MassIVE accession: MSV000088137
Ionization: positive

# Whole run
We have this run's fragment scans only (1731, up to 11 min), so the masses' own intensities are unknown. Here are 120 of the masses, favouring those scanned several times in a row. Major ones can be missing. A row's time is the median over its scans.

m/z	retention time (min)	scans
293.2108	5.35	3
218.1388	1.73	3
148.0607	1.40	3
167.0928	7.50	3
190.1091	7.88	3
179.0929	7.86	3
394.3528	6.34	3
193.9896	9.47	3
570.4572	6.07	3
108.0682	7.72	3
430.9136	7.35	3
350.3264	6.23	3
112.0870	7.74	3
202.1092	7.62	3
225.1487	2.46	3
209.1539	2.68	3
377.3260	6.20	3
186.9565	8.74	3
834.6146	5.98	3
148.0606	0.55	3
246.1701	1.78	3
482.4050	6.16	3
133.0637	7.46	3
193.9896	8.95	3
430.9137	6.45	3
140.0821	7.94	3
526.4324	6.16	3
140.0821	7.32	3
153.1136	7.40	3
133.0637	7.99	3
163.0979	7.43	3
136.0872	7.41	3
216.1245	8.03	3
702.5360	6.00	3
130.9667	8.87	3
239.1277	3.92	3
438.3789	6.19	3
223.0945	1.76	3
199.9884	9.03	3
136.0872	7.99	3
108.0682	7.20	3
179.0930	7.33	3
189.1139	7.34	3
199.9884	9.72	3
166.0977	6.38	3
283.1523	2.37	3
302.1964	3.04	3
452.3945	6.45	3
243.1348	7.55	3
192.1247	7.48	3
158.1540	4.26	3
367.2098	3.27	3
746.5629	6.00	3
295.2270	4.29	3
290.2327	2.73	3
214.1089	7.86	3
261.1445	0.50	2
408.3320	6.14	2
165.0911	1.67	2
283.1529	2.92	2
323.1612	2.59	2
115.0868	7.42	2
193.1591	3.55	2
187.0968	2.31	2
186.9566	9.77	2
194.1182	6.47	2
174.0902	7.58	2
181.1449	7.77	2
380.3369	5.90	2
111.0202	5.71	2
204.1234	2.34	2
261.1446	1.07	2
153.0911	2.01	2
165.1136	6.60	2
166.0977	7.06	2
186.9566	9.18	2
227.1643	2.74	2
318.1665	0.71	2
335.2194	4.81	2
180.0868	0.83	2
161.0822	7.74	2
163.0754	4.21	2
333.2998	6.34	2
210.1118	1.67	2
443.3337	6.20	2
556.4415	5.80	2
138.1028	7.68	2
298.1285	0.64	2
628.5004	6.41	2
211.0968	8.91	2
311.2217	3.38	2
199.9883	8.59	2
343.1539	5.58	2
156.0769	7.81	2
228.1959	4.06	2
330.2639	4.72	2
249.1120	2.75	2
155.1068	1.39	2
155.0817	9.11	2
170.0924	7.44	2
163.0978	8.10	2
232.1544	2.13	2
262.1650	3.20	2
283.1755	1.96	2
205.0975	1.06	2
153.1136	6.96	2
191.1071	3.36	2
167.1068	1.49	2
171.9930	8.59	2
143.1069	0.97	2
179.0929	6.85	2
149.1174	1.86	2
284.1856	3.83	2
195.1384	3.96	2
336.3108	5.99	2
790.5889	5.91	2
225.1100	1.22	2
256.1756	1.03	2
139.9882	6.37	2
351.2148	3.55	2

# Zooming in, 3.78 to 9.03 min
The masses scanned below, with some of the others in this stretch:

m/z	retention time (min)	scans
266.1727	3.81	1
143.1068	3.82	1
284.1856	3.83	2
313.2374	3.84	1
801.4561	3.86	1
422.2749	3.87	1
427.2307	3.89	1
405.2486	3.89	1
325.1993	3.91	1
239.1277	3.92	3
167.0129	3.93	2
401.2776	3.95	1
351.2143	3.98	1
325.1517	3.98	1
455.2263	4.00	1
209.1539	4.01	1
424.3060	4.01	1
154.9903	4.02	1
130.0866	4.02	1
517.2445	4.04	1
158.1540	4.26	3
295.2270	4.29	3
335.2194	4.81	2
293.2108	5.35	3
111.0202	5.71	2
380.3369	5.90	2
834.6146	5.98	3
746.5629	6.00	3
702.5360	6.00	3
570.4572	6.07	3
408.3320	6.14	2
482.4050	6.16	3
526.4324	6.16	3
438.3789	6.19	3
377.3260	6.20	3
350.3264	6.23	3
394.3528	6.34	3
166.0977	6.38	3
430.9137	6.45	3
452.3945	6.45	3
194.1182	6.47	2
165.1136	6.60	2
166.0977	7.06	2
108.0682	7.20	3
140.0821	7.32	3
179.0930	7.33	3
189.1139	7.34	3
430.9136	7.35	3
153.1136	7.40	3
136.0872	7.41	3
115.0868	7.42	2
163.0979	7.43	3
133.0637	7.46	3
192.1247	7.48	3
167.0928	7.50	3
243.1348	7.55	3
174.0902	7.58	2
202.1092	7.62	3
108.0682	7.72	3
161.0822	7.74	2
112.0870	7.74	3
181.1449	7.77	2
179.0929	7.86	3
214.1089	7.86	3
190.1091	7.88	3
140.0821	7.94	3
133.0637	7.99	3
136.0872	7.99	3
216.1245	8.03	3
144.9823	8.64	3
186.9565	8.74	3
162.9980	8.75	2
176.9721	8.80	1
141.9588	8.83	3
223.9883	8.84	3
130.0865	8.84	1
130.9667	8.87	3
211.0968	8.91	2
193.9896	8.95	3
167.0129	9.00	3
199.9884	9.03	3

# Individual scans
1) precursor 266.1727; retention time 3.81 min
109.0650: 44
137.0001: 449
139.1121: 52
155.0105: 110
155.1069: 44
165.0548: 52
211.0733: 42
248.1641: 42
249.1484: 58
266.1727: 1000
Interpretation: Small ions: 155.1069 C9H15O2+, 139.1121 C9H15O+.

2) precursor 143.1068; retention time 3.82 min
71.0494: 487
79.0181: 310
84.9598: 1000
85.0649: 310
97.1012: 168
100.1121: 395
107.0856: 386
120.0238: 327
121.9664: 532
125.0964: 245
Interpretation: Ion formula probably C8H15O2+. Some main peaks are unassigned, so the spectrum may be mixed.

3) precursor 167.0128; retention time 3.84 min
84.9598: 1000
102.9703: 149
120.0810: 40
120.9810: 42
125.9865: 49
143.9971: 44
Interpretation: Likely inorganic or metal-containing ion. Confidence 0.80.

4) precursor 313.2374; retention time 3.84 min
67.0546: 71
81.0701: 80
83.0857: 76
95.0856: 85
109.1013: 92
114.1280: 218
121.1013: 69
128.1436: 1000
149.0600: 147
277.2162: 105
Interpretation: Ion formula C18H33O4+; adduct and structure open. Some main peaks are unassigned, so the spectrum may be mixed.

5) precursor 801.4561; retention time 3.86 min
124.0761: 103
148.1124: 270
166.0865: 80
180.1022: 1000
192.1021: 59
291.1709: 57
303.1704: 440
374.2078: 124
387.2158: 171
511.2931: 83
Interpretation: Small ions: 148.1124 C10H14N+, 124.0761 C7H10NO+.

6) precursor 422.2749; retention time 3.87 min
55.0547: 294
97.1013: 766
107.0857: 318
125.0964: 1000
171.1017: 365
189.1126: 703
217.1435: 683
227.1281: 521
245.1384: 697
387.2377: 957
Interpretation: Ion formula probably C20H40NO8+.
Peaks: 387.2377: C20H35O7+ (H2O + NH3 lost); 245.1384: C12H21O5+; 227.1281: C12H19O4+; 217.1435: C11H21O4+; 189.1126: C9H17O4+; 171.1017: C9H15O3+; 125.0964: C8H13O+; 107.0857: C8H11+; 97.1013: C7H13+; 55.0547: C4H7+

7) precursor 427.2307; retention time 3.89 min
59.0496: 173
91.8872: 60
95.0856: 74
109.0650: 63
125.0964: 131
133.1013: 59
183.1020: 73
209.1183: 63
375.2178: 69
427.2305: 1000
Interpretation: Small ions: 133.1013 C10H13+, 125.0964 C8H13O+, 109.0650 C7H9O+, 95.0856 C7H11+, 59.0496 C3H7O+.

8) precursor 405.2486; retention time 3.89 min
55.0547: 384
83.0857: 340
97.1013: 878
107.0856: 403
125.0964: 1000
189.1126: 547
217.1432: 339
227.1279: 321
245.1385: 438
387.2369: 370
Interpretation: Ion formula probably C20H37O8+.
Peaks: 387.2369: C20H35O7+ (H2O lost); 245.1385: C12H21O5+; 227.1279: C12H19O4+; 217.1432: C11H21O4+; 189.1126: C9H17O4+; 125.0964: C8H13O+; 107.0856: C8H11+; 97.1013: C7H13+; 83.0857: C6H11+; 55.0547: C4H7+

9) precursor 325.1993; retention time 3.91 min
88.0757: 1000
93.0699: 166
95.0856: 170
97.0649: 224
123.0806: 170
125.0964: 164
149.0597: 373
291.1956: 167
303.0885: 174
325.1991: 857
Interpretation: Likely formula C16H30O5 ([M+Na]+, ion C16H30NaO5+). Another ion of the same compound would help confirm this. Confidence 0.74.
Peaks: 325.1991: C16H30NaO5+ (precursor); 149.0597: C9H9O2+; 125.0964: C8H13O+; 123.0806: C8H11O+; 97.0649: C6H9O+; 95.0856: C7H11+; 93.0699: C7H9+

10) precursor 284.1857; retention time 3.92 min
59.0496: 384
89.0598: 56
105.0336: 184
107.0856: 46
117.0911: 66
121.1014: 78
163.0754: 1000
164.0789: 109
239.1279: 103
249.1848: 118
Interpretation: Ion formula probably C15H26NO4+. Some main peaks are unassigned, so the spectrum may be mixed.

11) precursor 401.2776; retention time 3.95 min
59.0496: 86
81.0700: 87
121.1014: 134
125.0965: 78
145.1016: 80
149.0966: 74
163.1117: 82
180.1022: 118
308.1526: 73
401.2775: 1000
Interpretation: Ion formula probably C22H38N2NaO3+. Another ion of the same compound would help confirm this. Confidence 0.73.
Peaks: 401.2775: C22H38N2NaO3+ (precursor); 180.1022: C10H14NO2+; 163.1117: C11H15O+; 149.0966: C10H13O+; 145.1016: C11H13+; 125.0965: C8H13O+; 121.1014: C9H13+; 81.0700: C6H9+; 59.0496: C3H7O+

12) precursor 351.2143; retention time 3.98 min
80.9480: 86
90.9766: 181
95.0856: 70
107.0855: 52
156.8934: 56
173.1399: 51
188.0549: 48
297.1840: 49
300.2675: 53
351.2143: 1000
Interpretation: Ion formula C18H32NaO5+; adduct and structure open. Another ion of the same compound would help confirm this.

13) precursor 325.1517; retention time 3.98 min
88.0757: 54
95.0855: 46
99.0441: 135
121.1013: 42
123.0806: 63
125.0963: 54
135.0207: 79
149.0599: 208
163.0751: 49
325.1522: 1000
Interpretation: Small ions: 125.0963 C8H13O+, 123.0806 C8H11O+, 121.1013 C9H13+, 99.0441 C5H7O2+, 95.0855 C7H11+, 88.0757 C4H10NO+.

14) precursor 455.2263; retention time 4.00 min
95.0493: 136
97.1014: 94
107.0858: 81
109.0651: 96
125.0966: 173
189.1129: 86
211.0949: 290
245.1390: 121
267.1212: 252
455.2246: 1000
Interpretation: Ion formula probably C21H36NaO9+. A better scan would help confirm this. Confidence 0.78.
Peaks: 455.2246: C21H36NaO9+ (precursor); 267.1212: C12H20NaO5+; 245.1390: C12H21O5+; 211.0949: C9H16NaO4+; 189.1129: C9H17O4+; 125.0966: C8H13O+; 109.0651: C7H9O+; 107.0858: C8H11+; 97.1014: C7H13+; 95.0493: C6H7O+

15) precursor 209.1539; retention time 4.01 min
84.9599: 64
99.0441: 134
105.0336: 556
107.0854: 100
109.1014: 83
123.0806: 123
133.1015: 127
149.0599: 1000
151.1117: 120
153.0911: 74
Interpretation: Ion formula probably C13H21O2+. Confidence 0.67.
Peaks: 153.0911: C9H13O2+ (C4H8 lost); 151.1117: C10H15O+ (C3H6O lost); 133.1015: C10H13+ (C3H8O2 lost); 123.0806: C8H11O+ (C5H10O lost); 109.1014: C8H13+; 107.0854: C8H11+; 105.0336: C7H5O+; 99.0441: C5H7O2+

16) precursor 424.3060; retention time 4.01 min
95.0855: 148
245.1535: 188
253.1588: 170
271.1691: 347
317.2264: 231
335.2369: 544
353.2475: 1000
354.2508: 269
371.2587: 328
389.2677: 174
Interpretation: [M+NH4]+ of C24H38O5; best candidate, uncertain: 7-Ketodeoxycholic acid, CC(CCC(=O)O)C1CCC2C3C(=O)CC4CC(O)CCC4(C)C3CC(O)C12C. Confidence 0.65. Likely class: Steroids and steroid derivatives.
Ranked candidates for C24H38O5 [M+NH4]+: 0.65 7-Ketodeoxycholic acid, CC(CCC(=O)O)C1CCC2C3C(=O)CC4CC(O)CCC4(C)C3CC(O)C12C; 0.35 something else
Peaks: 389.2677: C24H37O4+ (H2O + NH3 lost); 371.2587: C24H35O3+ (2 H2O + NH3 lost); 353.2475: C24H33O2+; 335.2369: C24H31O+; 95.0855: C7H11+

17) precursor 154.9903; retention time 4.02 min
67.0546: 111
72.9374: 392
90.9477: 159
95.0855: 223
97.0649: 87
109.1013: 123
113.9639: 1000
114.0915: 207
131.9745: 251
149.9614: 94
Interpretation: Probably not a sample metabolite as such: iron adduct ion, FeC4H7N2O+. Confidence 0.97.

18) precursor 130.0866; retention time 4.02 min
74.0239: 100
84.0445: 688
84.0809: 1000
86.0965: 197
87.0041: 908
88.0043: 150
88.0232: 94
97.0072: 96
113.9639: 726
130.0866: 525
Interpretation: Ion formula probably C6H12NO2+. May be an in-source fragment. Confidence 0.90.
Peaks: 130.0866: C6H12NO2+ (precursor); 86.0965: C5H12N+ (CO2 lost); 84.0809: C5H10N+ (CH2O2 lost); 84.0445: C4H6NO+ (C2H6O lost); 74.0239: C2H4NO2+ (C4H8 lost)

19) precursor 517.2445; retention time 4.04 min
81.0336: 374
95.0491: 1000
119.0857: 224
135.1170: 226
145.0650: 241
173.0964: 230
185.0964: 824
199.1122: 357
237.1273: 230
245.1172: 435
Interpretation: Likely formula C28H36O9 ([M+H]+, ion C28H37O9+). Confidence 0.81.
Peaks: 245.1172: C15H17O3+; 237.1273: C17H17O+; 199.1122: C14H15O+; 185.0964: C13H13O+; 173.0964: C12H13O+; 145.0650: C10H9O+; 135.1170: C10H15+; 119.0857: C9H11+; 95.0491: C6H7O+; 81.0336: C5H5O+

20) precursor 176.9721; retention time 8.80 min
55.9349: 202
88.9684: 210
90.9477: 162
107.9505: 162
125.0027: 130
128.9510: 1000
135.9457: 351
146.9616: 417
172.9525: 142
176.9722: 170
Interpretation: Likely inorganic or metal-containing ion. Confidence 0.80.

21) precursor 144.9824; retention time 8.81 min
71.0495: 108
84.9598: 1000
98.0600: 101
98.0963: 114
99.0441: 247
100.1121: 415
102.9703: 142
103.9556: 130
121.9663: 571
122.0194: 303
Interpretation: Likely inorganic or metal-containing ion. A better scan would help confirm this. Confidence 0.78.

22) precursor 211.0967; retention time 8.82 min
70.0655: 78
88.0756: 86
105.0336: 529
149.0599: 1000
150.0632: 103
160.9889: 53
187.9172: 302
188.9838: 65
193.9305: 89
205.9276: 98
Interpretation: [M+H]+ of C11H14O4; best candidate, uncertain: 2-(2-Hydroxyethoxy)ethyl benzoate, O=C(OCCOCCO)c1ccccc1. Confidence 0.64. Likely class: Benzene and substituted derivatives.
Ranked candidates for C11H14O4 [M+H]+: 0.64 2-(2-Hydroxyethoxy)ethyl benzoate, O=C(OCCOCCO)c1ccccc1; 0.36 something else
Peaks: 149.0599: C9H9O2+ (C2H6O2 lost); 105.0336: C7H5O+

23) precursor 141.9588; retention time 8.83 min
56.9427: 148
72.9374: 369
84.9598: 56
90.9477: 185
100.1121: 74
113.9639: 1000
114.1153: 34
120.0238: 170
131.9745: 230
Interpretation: Likely inorganic or metal-containing ion. Confidence 0.80.

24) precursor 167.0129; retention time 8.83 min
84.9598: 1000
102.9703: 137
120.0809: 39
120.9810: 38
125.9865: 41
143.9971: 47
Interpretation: Likely inorganic or metal-containing ion. Confidence 0.80.

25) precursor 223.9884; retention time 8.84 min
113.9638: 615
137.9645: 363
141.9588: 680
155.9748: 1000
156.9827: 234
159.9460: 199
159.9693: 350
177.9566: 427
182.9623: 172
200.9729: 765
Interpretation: Likely inorganic or metal-containing ion. Confidence 0.80.

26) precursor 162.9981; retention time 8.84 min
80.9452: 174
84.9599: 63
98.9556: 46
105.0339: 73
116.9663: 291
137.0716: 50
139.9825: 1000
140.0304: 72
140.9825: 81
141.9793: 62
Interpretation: Likely inorganic or metal-containing ion. Confidence 0.80.

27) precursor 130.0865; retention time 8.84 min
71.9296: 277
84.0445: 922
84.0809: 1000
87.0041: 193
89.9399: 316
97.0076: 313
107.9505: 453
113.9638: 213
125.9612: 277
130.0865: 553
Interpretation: Likely formula C6H11NO2 ([M+H]+, ion C6H12NO2+).

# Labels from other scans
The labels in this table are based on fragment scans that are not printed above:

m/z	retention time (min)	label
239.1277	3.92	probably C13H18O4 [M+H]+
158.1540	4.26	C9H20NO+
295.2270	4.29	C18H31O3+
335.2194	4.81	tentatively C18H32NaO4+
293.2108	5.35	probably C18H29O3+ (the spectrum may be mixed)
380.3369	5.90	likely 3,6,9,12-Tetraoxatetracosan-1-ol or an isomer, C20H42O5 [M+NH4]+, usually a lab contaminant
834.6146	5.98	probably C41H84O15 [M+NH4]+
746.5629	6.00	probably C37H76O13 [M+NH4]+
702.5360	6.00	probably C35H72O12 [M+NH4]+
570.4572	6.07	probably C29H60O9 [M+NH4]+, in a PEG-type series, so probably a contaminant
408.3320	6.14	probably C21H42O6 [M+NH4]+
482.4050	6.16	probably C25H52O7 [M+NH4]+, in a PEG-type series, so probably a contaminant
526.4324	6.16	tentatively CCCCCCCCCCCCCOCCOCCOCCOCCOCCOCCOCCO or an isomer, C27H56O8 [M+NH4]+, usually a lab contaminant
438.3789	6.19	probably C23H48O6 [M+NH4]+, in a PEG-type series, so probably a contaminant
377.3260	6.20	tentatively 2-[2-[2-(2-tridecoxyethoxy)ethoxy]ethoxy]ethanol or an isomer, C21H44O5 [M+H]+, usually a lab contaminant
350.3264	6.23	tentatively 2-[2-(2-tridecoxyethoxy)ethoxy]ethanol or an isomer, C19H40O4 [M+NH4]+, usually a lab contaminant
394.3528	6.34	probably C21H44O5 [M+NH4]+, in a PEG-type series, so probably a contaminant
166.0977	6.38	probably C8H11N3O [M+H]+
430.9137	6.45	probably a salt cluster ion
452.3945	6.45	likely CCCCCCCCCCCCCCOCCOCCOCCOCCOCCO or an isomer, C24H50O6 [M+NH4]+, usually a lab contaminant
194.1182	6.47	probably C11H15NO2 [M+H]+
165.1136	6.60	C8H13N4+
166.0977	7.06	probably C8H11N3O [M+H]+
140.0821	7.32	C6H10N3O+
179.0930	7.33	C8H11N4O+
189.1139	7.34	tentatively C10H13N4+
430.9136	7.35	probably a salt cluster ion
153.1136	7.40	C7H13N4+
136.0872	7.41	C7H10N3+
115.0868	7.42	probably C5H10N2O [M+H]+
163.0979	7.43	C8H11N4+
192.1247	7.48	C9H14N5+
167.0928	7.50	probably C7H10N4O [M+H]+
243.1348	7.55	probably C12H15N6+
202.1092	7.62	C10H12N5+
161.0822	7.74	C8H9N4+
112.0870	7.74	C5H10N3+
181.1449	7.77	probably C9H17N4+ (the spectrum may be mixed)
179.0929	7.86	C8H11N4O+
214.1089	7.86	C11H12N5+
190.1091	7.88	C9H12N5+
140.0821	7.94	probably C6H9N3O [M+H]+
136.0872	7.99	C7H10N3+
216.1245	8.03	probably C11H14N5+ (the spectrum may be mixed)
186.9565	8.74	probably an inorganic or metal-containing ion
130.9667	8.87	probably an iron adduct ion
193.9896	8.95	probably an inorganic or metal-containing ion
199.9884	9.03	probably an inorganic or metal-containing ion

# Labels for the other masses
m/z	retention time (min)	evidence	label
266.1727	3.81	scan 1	not assigned
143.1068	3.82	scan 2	tentatively C8H15O2+ (the spectrum may be mixed)
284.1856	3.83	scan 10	tentatively C15H26NO4+ (the spectrum may be mixed)
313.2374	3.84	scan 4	probably C18H33O4+ (the spectrum may be mixed)
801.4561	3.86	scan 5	not assigned
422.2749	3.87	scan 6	tentatively C20H40NO8+
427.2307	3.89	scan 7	not assigned
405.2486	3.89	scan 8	tentatively C20H37O8+
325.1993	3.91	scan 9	probably C16H30O5 [M+Na]+
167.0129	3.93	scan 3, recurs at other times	probably an inorganic or metal-containing ion (perhaps background, or a peak's tail)
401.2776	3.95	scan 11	tentatively C22H38N2NaO3+
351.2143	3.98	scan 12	probably C18H32NaO5+
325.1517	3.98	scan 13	not assigned
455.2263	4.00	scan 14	tentatively C21H36NaO9+
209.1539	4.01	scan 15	tentatively C13H21O2+
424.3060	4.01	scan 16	tentatively 7-Ketodeoxycholic acid, C24H38O5 [M+NH4]+
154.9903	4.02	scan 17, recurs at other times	probably an iron adduct ion (perhaps background, or a peak's tail)
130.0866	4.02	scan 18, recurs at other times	tentatively C6H12NO2+ (perhaps background, or a peak's tail)
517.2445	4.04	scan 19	probably C28H36O9 [M+H]+
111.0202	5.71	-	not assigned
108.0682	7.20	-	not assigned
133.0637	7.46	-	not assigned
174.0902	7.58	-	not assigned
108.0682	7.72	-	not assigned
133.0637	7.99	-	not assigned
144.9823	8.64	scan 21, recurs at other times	probably an inorganic or metal-containing ion (perhaps background, or a peak's tail)
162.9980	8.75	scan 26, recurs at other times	probably an inorganic or metal-containing ion (perhaps background, or a peak's tail)
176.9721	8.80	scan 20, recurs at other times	probably an inorganic or metal-containing ion (perhaps background, or a peak's tail)
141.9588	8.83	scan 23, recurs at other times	probably an inorganic or metal-containing ion (perhaps background, or a peak's tail)
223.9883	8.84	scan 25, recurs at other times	probably an inorganic or metal-containing ion (perhaps background, or a peak's tail)
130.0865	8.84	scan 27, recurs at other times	probably C6H11NO2 [M+H]+ (perhaps background, or a peak's tail)
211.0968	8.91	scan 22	tentatively 2-(2-Hydroxyethoxy)ethyl benzoate, C11H14O4 [M+H]+, usually a lab contaminant
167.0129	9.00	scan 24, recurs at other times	probably an inorganic or metal-containing ion (perhaps background, or a peak's tail)